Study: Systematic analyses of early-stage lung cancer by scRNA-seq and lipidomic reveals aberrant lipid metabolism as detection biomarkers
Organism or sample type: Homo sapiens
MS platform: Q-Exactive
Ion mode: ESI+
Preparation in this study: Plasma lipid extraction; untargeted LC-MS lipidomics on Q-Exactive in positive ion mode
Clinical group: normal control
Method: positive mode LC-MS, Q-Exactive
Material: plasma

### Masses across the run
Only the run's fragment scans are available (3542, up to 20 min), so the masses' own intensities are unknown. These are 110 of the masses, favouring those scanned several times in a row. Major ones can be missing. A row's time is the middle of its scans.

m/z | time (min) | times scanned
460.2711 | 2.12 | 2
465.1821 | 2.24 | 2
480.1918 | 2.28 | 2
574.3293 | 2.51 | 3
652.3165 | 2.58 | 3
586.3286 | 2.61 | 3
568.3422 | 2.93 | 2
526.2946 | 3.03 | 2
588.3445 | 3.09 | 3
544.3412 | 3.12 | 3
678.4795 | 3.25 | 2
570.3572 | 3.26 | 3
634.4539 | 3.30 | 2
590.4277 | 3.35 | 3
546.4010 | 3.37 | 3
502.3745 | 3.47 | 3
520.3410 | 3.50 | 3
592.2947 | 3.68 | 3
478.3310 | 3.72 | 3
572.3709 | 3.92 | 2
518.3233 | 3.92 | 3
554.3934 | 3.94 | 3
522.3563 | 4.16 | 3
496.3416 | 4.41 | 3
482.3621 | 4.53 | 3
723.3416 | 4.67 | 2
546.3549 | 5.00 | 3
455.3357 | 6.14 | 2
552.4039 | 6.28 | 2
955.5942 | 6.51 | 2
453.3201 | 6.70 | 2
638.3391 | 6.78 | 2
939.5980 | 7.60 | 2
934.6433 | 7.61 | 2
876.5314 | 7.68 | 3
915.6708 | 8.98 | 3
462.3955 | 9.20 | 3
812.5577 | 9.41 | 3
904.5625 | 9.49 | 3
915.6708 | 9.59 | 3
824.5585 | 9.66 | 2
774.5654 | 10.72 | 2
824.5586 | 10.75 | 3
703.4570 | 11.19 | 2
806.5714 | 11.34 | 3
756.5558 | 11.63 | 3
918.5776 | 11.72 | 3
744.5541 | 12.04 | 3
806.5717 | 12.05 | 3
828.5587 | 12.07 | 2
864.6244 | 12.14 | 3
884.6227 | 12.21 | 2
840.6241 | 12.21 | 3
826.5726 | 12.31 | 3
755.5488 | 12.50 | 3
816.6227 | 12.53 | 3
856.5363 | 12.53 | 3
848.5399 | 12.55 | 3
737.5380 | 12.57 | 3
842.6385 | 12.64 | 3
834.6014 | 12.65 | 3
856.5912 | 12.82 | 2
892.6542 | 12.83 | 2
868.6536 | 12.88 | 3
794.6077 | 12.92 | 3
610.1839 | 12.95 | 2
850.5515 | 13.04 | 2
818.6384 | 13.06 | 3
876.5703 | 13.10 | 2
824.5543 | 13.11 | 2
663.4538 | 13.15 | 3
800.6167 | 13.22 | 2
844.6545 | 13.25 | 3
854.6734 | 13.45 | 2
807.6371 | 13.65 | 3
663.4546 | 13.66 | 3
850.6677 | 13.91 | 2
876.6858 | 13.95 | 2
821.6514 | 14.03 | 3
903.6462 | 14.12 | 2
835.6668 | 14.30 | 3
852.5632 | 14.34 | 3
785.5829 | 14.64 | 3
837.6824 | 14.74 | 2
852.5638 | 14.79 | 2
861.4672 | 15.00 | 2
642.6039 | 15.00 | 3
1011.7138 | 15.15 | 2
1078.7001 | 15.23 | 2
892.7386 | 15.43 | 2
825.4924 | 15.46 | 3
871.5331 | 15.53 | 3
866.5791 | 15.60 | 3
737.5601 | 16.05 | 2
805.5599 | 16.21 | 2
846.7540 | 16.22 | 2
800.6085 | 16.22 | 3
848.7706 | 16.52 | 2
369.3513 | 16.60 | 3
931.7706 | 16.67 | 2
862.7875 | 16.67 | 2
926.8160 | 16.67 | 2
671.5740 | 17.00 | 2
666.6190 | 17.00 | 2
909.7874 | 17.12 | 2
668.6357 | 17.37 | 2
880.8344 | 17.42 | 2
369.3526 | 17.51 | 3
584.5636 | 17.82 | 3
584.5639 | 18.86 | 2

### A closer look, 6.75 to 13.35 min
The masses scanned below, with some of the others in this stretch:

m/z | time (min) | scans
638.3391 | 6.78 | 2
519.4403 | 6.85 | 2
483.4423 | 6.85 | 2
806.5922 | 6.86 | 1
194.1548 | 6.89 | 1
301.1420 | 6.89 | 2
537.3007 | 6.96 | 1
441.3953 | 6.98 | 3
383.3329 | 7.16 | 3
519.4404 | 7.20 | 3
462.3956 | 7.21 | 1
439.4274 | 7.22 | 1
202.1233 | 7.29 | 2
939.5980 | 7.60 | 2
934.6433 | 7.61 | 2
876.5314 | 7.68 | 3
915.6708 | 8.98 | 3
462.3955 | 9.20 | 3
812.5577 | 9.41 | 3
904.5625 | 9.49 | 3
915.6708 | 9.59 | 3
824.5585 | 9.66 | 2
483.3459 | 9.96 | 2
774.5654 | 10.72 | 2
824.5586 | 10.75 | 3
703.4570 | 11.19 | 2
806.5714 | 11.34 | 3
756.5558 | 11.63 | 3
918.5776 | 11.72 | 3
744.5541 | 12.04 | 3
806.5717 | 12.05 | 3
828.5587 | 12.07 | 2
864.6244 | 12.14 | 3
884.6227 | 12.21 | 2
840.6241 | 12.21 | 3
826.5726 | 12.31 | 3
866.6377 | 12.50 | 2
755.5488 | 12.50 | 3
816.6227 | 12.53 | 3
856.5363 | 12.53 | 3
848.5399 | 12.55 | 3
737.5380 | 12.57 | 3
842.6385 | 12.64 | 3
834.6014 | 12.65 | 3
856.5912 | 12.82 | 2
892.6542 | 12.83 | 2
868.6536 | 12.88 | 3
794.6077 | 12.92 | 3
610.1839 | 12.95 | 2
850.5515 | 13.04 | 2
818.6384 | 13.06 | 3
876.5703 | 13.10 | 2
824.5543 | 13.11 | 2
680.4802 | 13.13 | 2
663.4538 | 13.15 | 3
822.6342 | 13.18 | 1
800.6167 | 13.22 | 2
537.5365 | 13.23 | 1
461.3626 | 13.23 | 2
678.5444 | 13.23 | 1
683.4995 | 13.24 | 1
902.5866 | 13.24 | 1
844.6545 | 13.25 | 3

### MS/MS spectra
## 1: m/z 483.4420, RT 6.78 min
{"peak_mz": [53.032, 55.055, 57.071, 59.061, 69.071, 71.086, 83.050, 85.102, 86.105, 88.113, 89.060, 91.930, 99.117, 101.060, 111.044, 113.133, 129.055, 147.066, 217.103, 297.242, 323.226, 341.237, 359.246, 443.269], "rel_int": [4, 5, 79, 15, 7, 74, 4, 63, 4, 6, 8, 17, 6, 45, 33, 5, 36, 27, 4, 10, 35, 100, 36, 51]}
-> C30H59O4+; most likely C30H58O4 as [M+H]+. No structure assigned.
Chance of each structure for C30H58O4 [M+H]+: bis(10-methylundecyl) hexanedioate, CC(C)CCCCCCCCCOC(=O)CCCCC(=O)OCCCCCCCCCC(C)C (0.17); didodecyl hexanedioate, CCCCCCCCCCCCOC(=O)CCCCC(=O)OCCCCCCCCCCCC (0.15); bis(2-ethyldecyl) hexanedioate, CCCCCCCCC(CC)COC(=O)CCCCC(=O)OCC(CC)CCCCCCCC (0.05); bis(2-butyloctyl) hexanedioate, CCCCCCC(CCCC)COC(=O)CCCCC(=O)OCC(CCCC)CCCCCC (0.04); not listed (0.59)
Fragment ions: 297.242: C18H33O3+ loss of C12H26O; 147.066: C6H11O4+; 129.055: C6H9O3+; 113.133: C8H17+; 111.044: C6H7O2+; 101.060: C5H9O2+; 99.117: C7H15+; 85.102: C6H13+; 83.050: C5H7O+; 71.086: C5H11+; 69.071: C5H9+; 57.071: C4H9+; 55.055: C4H7+

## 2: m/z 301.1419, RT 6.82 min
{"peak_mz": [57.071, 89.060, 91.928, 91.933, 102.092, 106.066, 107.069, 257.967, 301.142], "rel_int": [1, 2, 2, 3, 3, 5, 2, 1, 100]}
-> By mass alone: 106.066 C7H8N+, 89.060 C4H9O2+, 57.071 C4H9+.

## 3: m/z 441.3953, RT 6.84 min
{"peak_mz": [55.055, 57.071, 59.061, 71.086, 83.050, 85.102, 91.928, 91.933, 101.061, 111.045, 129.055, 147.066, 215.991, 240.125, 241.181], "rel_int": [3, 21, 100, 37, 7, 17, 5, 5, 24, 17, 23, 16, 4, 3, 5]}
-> C27H53O4+; most likely C27H52O4 as [M+H]+. No structure assigned. Class: Fatty Acyls.
Chance of each structure for C27H52O4 [M+H]+: CCCCCCCCCCCCCOC(=O)CCCCC(=O)OCCCCCCCC (in silico) (0.14); not listed (0.86)
Fragment ions: 241.181: C14H25O3+; 147.066: C6H11O4+; 129.055: C6H9O3+; 111.045: C6H7O2+; 101.061: C5H9O2+; 85.102: C6H13+; 83.050: C5H7O+; 71.086: C5H11+; 57.071: C4H9+

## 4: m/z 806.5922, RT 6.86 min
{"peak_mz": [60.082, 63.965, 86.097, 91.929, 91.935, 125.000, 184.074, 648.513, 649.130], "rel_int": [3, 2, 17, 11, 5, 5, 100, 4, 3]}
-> A weak lead: PC 35:1;O2, C43H84NO10P, [M+H]+.
Fragment ions: 184.074: C5H15NO4P+; 125.000: C2H6O4P+; 86.097: C5H12N+

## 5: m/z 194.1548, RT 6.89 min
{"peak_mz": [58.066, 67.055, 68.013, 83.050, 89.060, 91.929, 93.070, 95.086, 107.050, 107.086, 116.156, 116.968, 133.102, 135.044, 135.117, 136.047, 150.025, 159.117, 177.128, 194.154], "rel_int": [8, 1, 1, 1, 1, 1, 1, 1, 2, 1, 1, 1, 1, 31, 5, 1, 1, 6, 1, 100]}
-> C12H20NO+; most likely C12H19NO as [M+H]+. No structure assigned.

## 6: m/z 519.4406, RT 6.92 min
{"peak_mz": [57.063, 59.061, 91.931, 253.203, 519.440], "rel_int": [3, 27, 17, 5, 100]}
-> The ion is C31H60NaO4+. Another ion of the same compound would help confirm this.

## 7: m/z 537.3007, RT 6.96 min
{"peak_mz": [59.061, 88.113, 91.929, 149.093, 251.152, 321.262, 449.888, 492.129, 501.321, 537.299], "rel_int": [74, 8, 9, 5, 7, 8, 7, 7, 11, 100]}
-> By mass alone: 149.093 C5H13N2O3+, 88.113 C5H14N+, 59.061 C2H7N2+.

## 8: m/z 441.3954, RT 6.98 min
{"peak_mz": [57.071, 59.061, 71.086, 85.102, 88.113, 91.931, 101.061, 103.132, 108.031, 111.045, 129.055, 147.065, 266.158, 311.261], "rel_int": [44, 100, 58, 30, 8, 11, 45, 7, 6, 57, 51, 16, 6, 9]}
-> C27H53O4+; most likely C27H52O4 as [M+H]+. No structure assigned. Class: Fatty Acyls.
Chance of each structure for C27H52O4 [M+H]+: CCCCCCCCCCCCCOC(=O)CCCCC(=O)OCCCCCCCC (in silico) (0.14); not listed (0.86)
Fragment ions: 311.261: C19H35O3+ loss of C8H18O; 147.065: C6H11O4+; 129.055: C6H9O3+; 111.045: C6H7O2+; 101.061: C5H9O2+; 85.102: C6H13+; 71.086: C5H11+; 57.071: C4H9+

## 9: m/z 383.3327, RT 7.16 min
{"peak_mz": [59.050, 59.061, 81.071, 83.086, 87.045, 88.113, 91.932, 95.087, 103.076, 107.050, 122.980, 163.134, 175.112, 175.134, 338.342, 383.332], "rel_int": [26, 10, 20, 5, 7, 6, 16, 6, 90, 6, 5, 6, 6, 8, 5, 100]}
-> Ion formula probably C27H43O+. The call may need more than this one scan.

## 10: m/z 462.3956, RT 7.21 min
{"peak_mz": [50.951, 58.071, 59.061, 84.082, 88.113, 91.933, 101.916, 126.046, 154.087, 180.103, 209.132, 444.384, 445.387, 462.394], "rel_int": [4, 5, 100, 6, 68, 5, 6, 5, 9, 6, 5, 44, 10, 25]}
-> Ion formula probably C29H52NO3+. This scan alone may not settle the call.
Fragment ions: 462.394: precursor; 444.384: C29H50NO2+ loss of H2O; 209.132: C16H17+; 180.103: C10H14NO2+; 154.087: C8H12NO2+; 88.113: C5H14N+; 84.082: C5H10N+

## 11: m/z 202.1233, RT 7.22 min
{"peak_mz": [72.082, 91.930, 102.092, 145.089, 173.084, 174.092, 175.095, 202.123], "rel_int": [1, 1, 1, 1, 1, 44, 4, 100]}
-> Tentatively 6-ethoxy-2,4-dimethylquinoline, CCOc1ccc2nc(C)cc(C)c2c1 (C13H15NO, [M+H]+).
Chance of each structure for C13H15NO [M+H]+: 6-ethoxy-2,4-dimethylquinoline, CCOc1ccc2nc(C)cc(C)c2c1 (0.66); not listed (0.34)
Fragment ions: 202.123: precursor; 174.092: C11H12NO+ loss of C2H4

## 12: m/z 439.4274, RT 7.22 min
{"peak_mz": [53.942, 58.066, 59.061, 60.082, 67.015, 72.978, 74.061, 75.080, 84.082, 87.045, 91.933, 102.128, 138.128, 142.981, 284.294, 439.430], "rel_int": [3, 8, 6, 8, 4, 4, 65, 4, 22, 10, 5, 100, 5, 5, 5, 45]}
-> Tentatively CCCCCCCCCCCCCCCCCC(=O)NC1CC(C)(C)N(O)C(C)(C)C1 or a related isomer (C27H54N2O2, [M+H]+).
Fragment ions: 439.430: precursor; 138.128: C9H16N+; 102.128: C6H16N+; 87.045: C4H7O2+; 84.082: C5H10N+; 74.061: C3H8NO+; 60.082: C3H10N+; 59.061: C2H7N2+; 58.066: C3H8N+

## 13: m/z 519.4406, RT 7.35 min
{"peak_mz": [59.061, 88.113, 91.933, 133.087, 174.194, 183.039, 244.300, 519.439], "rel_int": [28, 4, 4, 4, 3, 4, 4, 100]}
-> Ion formula probably C31H60NaO4+. Another ion of the same compound would help confirm this.

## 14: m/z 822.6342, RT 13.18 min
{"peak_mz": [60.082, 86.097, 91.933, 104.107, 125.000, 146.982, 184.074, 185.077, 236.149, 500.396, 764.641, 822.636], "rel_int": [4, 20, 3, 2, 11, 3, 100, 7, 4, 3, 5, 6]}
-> Likely the lipid PC O-40:5 (C48H88NO7P, [M+H]+).
Fragment ions: 822.636: precursor; 184.074: C5H15NO4P+; 125.000: C2H6O4P+; 86.097: C5H12N+

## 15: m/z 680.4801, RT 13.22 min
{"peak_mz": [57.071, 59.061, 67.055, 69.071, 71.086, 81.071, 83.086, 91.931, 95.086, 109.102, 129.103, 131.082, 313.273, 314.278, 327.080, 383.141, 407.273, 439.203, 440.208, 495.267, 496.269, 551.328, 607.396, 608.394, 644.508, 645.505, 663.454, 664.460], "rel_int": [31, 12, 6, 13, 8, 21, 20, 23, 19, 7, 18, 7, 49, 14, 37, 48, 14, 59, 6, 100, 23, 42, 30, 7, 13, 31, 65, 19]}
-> [M+NH4]+ of C42H63O4P, probably Tris(2,4-di-tert-butylphenyl)phosphate, CC(C)(C)c1ccc(OP(=O)(Oc2ccc(C(C)(C)C)cc2C(C)(C)C)Oc2ccc(C(C)(C)C)cc2C(C)(C)C)c(C(C)(C)C)c1.
Chance of each structure for C42H63O4P [M+NH4]+: Tris(2,4-di-tert-butylphenyl)phosphate, CC(C)(C)c1ccc(OP(=O)(Oc2ccc(C(C)(C)C)cc2C(C)(C)C)Oc2ccc(C(C)(C)C)cc2C(C)(C)C)c(C(C)(C)C)c1 (0.79); not listed (0.21)
Fragment ions: 663.454: C42H64O4P+ loss of NH3; 608.394: C37H55NO4P+ loss of C5H12; 607.396: C38H56O4P+ loss of C4H11N; 551.328: C34H48O4P+ loss of C8H19N; 495.267: C30H40O4P+ loss of C12H27N; 439.203: C26H32O4P+; 407.273: C24H40O3P+; 383.141: C22H24O4P+; 327.080: C18H16O4P+; 109.102: C8H13+; 95.086: C7H11+; 83.086: C6H11+; 81.071: C6H9+; 71.086: C5H11+; 69.071: C5H9+; 67.055: C5H7+; 57.071: C4H9+ from *C(C)(C)C

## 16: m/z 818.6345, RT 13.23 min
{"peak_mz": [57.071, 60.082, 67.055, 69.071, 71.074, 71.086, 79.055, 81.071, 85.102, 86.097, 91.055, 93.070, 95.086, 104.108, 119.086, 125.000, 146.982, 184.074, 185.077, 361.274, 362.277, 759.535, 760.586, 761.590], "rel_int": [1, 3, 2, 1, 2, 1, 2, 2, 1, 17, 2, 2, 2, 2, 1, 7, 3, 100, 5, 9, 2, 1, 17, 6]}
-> Ion formula probably C47H90NNaO6P+. Another ion of the same compound would help confirm this.
Fragment ions: 86.097: C5H12N+

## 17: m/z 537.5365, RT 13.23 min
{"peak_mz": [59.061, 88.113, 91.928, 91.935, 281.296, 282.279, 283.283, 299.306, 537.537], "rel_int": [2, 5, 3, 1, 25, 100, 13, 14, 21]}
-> Tentatively N-[2-(hexadecanoylamino)ethyl]hexadecanamide, CCCCCCCCCCCCCCCC(=O)NCCNC(=O)CCCCCCCCCCCCCCC or a related isomer (C34H68N2O2, [M+H]+).
Fragment ions: 537.537: precursor; 299.306: C18H39N2O+; 282.279: C18H36NO+; 281.296: C18H37N2+; 88.113: C5H14N+

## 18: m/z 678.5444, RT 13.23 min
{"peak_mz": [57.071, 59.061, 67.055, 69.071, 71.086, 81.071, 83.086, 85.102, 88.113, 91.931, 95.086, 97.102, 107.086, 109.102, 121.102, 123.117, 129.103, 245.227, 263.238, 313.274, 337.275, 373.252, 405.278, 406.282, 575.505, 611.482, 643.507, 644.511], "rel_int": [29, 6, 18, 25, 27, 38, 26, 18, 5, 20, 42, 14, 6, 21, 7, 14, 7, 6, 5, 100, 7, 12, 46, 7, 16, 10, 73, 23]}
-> Mass differences fit H2O + NH3 to 643.507. By mass alone: 123.117 C9H15+, 121.102 C9H13+, 109.102 C8H13+, 107.086 C8H11+, 97.102 C7H13+, 95.086 C7H11+, 88.113 C5H14N+, 85.102 C6H13+, 83.086 C6H11+, 81.071 C6H9+, 71.086 C5H11+, 69.071 C5H9+, 67.055 C5H7+, 59.061 C2H7N2+, 57.071 C4H9+.

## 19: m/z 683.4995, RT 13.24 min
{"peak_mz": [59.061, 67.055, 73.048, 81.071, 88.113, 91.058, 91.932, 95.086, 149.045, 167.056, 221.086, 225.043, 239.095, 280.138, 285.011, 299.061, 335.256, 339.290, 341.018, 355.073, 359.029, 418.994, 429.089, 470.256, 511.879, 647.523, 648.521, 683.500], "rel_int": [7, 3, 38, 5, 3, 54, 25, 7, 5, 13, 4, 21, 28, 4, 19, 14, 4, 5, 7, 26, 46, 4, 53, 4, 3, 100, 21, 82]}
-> Mass differences fit HCl to 647.523. By mass alone: 95.086 C7H11+, 59.061 C2H7N2+.

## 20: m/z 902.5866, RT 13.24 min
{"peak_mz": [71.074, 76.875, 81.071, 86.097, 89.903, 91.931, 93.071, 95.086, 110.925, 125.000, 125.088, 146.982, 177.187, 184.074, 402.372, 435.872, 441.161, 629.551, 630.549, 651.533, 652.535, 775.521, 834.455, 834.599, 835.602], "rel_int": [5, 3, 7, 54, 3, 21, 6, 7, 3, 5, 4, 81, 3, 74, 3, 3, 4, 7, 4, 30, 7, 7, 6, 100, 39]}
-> Ion formula probably C49H86NNaO10P+. Another ion of the same compound would help confirm this.
Fragment ions: 146.982: C2H5NaO4P+; 95.086: C7H11+; 93.071: C7H9+; 86.097: C5H12N+; 81.071: C6H9+

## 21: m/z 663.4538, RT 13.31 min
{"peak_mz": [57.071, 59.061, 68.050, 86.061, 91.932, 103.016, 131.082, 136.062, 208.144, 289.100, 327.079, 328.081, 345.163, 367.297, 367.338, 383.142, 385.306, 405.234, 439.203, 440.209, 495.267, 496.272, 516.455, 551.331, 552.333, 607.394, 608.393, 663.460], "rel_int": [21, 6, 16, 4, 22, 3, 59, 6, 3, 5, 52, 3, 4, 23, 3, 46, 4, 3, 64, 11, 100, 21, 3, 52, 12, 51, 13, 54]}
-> Elutes with scan 15, and the two masses fit one molecule, C42H63O4P, as [M+NH4]+ there and [M+H]+ here. [M+H]+ of C42H63O4P, probably Tris(2,4-di-tert-butylphenyl)phosphate, CC(C)(C)c1ccc(OP(=O)(Oc2ccc(C(C)(C)C)cc2C(C)(C)C)Oc2ccc(C(C)(C)C)cc2C(C)(C)C)c(C(C)(C)C)c1.
Chance of each structure for C42H63O4P [M+H]+: Tris(2,4-di-tert-butylphenyl)phosphate, CC(C)(C)c1ccc(OP(=O)(Oc2ccc(C(C)(C)C)cc2C(C)(C)C)Oc2ccc(C(C)(C)C)cc2C(C)(C)C)c(C(C)(C)C)c1 (0.70); not listed (0.30)
Fragment ions: 663.460: precursor; 607.394: C38H56O4P+ loss of C4H8; 551.331: C34H48O4P+ loss of C8H16; 495.267: C30H40O4P+ loss of C12H24; 439.203: C26H32O4P+; 383.142: C22H24O4P+; 367.297: C19H44O4P+; 327.079: C18H16O4P+; 289.100: C16H18O3P+; 57.071: C4H9+ from *C(C)(C)C

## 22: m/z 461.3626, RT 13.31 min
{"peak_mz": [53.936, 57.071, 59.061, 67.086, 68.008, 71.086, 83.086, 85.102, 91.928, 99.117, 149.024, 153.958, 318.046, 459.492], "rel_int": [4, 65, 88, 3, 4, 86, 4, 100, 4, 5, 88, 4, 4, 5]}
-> Tentatively CC(C)CCCCCCCCOC(=O)c1ccccc1C(=O)OCCCCCCCC(C)C or a related isomer (C29H48O4, [M+H]+).
Chance of each structure for C29H48O4 [M+H]+: CC(C)CCCCCCCCOC(=O)c1ccccc1C(=O)OCCCCCCCC(C)C (0.10); 1-O-decyl 2-O-undecyl benzene-1,2-dicarboxylate, CCCCCCCCCCCOC(=O)c1ccccc1C(=O)OCCCCCCCCCC (0.08); CC(C)CCCCCCCCCCOC(=O)c1ccccc1C(=O)OCCCCCC(C)C (0.05); 1-O-decyl 2-O-(9-methyldecyl) benzene-1,2-dicarboxylate, CCCCCCCCCCOC(=O)c1ccccc1C(=O)OCCCCCCCCC(C)C (0.04); 2-O-(8-methylnonyl) 1-O-undecyl benzene-1,2-dicarboxylate, CCCCCCCCCCCOC(=O)c1ccccc1C(=O)OCCCCCCCC(C)C (0.03); not listed (0.70)
Fragment ions: 149.024: C8H5O3+; 99.117: C7H15+; 85.102: C6H13+; 83.086: C6H11+; 71.086: C5H11+; 57.071: C4H9+

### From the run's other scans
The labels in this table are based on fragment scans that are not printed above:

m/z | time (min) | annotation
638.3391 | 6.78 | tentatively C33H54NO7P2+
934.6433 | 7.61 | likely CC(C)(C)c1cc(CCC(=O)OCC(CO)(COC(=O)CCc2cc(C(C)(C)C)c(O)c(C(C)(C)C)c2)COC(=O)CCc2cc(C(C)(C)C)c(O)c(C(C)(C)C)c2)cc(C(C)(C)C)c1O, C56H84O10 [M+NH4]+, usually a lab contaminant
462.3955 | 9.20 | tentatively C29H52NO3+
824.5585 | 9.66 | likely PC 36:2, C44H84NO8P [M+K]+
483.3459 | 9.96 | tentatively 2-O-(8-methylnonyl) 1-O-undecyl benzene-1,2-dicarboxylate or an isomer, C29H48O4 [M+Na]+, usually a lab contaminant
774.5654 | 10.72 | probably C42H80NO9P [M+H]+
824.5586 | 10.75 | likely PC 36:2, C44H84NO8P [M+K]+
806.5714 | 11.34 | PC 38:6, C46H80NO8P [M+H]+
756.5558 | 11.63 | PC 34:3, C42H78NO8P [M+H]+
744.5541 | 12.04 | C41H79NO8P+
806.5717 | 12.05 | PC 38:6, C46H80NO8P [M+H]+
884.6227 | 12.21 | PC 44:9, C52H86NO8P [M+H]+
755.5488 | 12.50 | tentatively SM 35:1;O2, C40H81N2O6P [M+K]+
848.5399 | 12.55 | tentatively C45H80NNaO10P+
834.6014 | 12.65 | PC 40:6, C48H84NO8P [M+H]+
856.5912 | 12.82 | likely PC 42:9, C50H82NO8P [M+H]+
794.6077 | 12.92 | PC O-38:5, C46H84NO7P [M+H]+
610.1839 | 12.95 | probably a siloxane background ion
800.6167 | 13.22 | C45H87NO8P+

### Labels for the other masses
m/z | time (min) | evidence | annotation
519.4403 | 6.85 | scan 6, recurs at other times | probably C31H60NaO4+ (perhaps background, or a peak's tail)
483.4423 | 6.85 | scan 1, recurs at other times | probably C30H58O4 [M+H]+ (perhaps background, or a peak's tail)
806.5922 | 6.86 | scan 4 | tentatively PC 35:1;O2, C43H84NO10P [M+H]+
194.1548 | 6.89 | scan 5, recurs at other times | probably C12H19NO [M+H]+ (perhaps background, or a peak's tail)
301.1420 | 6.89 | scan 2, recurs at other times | unlabelled (perhaps background, or a peak's tail)
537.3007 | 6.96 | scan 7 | unlabelled
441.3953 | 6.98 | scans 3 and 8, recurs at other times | probably C27H52O4 [M+H]+ (perhaps background, or a peak's tail)
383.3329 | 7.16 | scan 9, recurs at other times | tentatively C27H43O+ (perhaps background, or a peak's tail)
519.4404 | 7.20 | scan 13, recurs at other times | tentatively C31H60NaO4+ (perhaps background, or a peak's tail)
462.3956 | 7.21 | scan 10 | tentatively C29H52NO3+
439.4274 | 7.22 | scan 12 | tentatively CCCCCCCCCCCCCCCCCC(=O)NC1CC(C)(C)N(O)C(C)(C)C1 or an isomer, C27H54N2O2 [M+H]+, usually a lab contaminant
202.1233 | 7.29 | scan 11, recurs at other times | tentatively 6-ethoxy-2,4-dimethylquinoline, C13H15NO [M+H]+ (perhaps background, or a peak's tail)
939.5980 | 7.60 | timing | probably [M+Na]+ of the molecule that gives 934.6433 (C56H84O10), usually a lab contaminant
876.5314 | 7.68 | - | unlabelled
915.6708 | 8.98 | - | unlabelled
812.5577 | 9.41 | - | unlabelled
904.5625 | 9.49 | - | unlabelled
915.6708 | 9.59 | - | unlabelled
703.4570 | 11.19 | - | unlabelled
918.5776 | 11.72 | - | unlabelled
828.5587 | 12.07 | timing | probably [M+Na]+ of the molecule that gives 806.5717 (PC 38:6)
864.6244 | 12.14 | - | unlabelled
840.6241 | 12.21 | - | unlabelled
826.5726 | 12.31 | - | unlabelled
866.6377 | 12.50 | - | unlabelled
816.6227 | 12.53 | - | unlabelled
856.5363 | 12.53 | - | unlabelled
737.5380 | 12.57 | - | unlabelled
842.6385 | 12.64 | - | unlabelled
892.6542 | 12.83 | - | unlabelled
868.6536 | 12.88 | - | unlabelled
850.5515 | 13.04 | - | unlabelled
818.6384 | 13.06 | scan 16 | tentatively C47H90NNaO6P+
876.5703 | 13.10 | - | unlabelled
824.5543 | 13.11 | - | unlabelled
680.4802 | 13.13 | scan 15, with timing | probably [M+NH4]+ of the molecule that gives 663.4538 (likely Tris(2,4-di-tert-butylphenyl)phosphate), usually a lab contaminant
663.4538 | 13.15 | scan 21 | likely Tris(2,4-di-tert-butylphenyl)phosphate, C42H63O4P [M+H]+, usually a lab contaminant
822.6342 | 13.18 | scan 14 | likely PC O-40:5, C48H88NO7P [M+H]+
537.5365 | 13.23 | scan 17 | tentatively N-[2-(hexadecanoylamino)ethyl]hexadecanamide or an isomer, C34H68N2O2 [M+H]+, usually a lab contaminant
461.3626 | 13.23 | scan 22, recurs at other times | tentatively CC(C)CCCCCCCCOC(=O)c1ccccc1C(=O)OCCCCCCCC(C)C or an isomer, C29H48O4 [M+H]+, usually a lab contaminant (perhaps background, or a peak's tail)
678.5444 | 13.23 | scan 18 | unlabelled
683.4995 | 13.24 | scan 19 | unlabelled
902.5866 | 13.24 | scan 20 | tentatively C49H86NNaO10P+
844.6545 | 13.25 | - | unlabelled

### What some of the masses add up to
- At 7.61 min, 2 masses probably come from one molecule, likely CC(C)(C)c1cc(CCC(=O)OCC(CO)(COC(=O)CCc2cc(C(C)(C)C)c(O)c(C(C)(C)C)c2)COC(=O)CCc2cc(C(C)(C)C)c(O)c(C(C)(C)C)c2)cc(C(C)(C)C)c1O (C56H84O10), usually a lab contaminant: 934.6433 [M+NH4]+ and 939.5980 [M+Na]+.
- At 12.05 min, 2 masses probably come from one molecule, PC 38:6 (C46H80NO8P): 806.5717 [M+H]+ and 828.5587 [M+Na]+.
- At 13.15 min, 2 masses probably come from one molecule, likely Tris(2,4-di-tert-butylphenyl)phosphate (C42H63O4P), usually a lab contaminant: 663.4538 [M+H]+ and 680.4802 [M+NH4]+.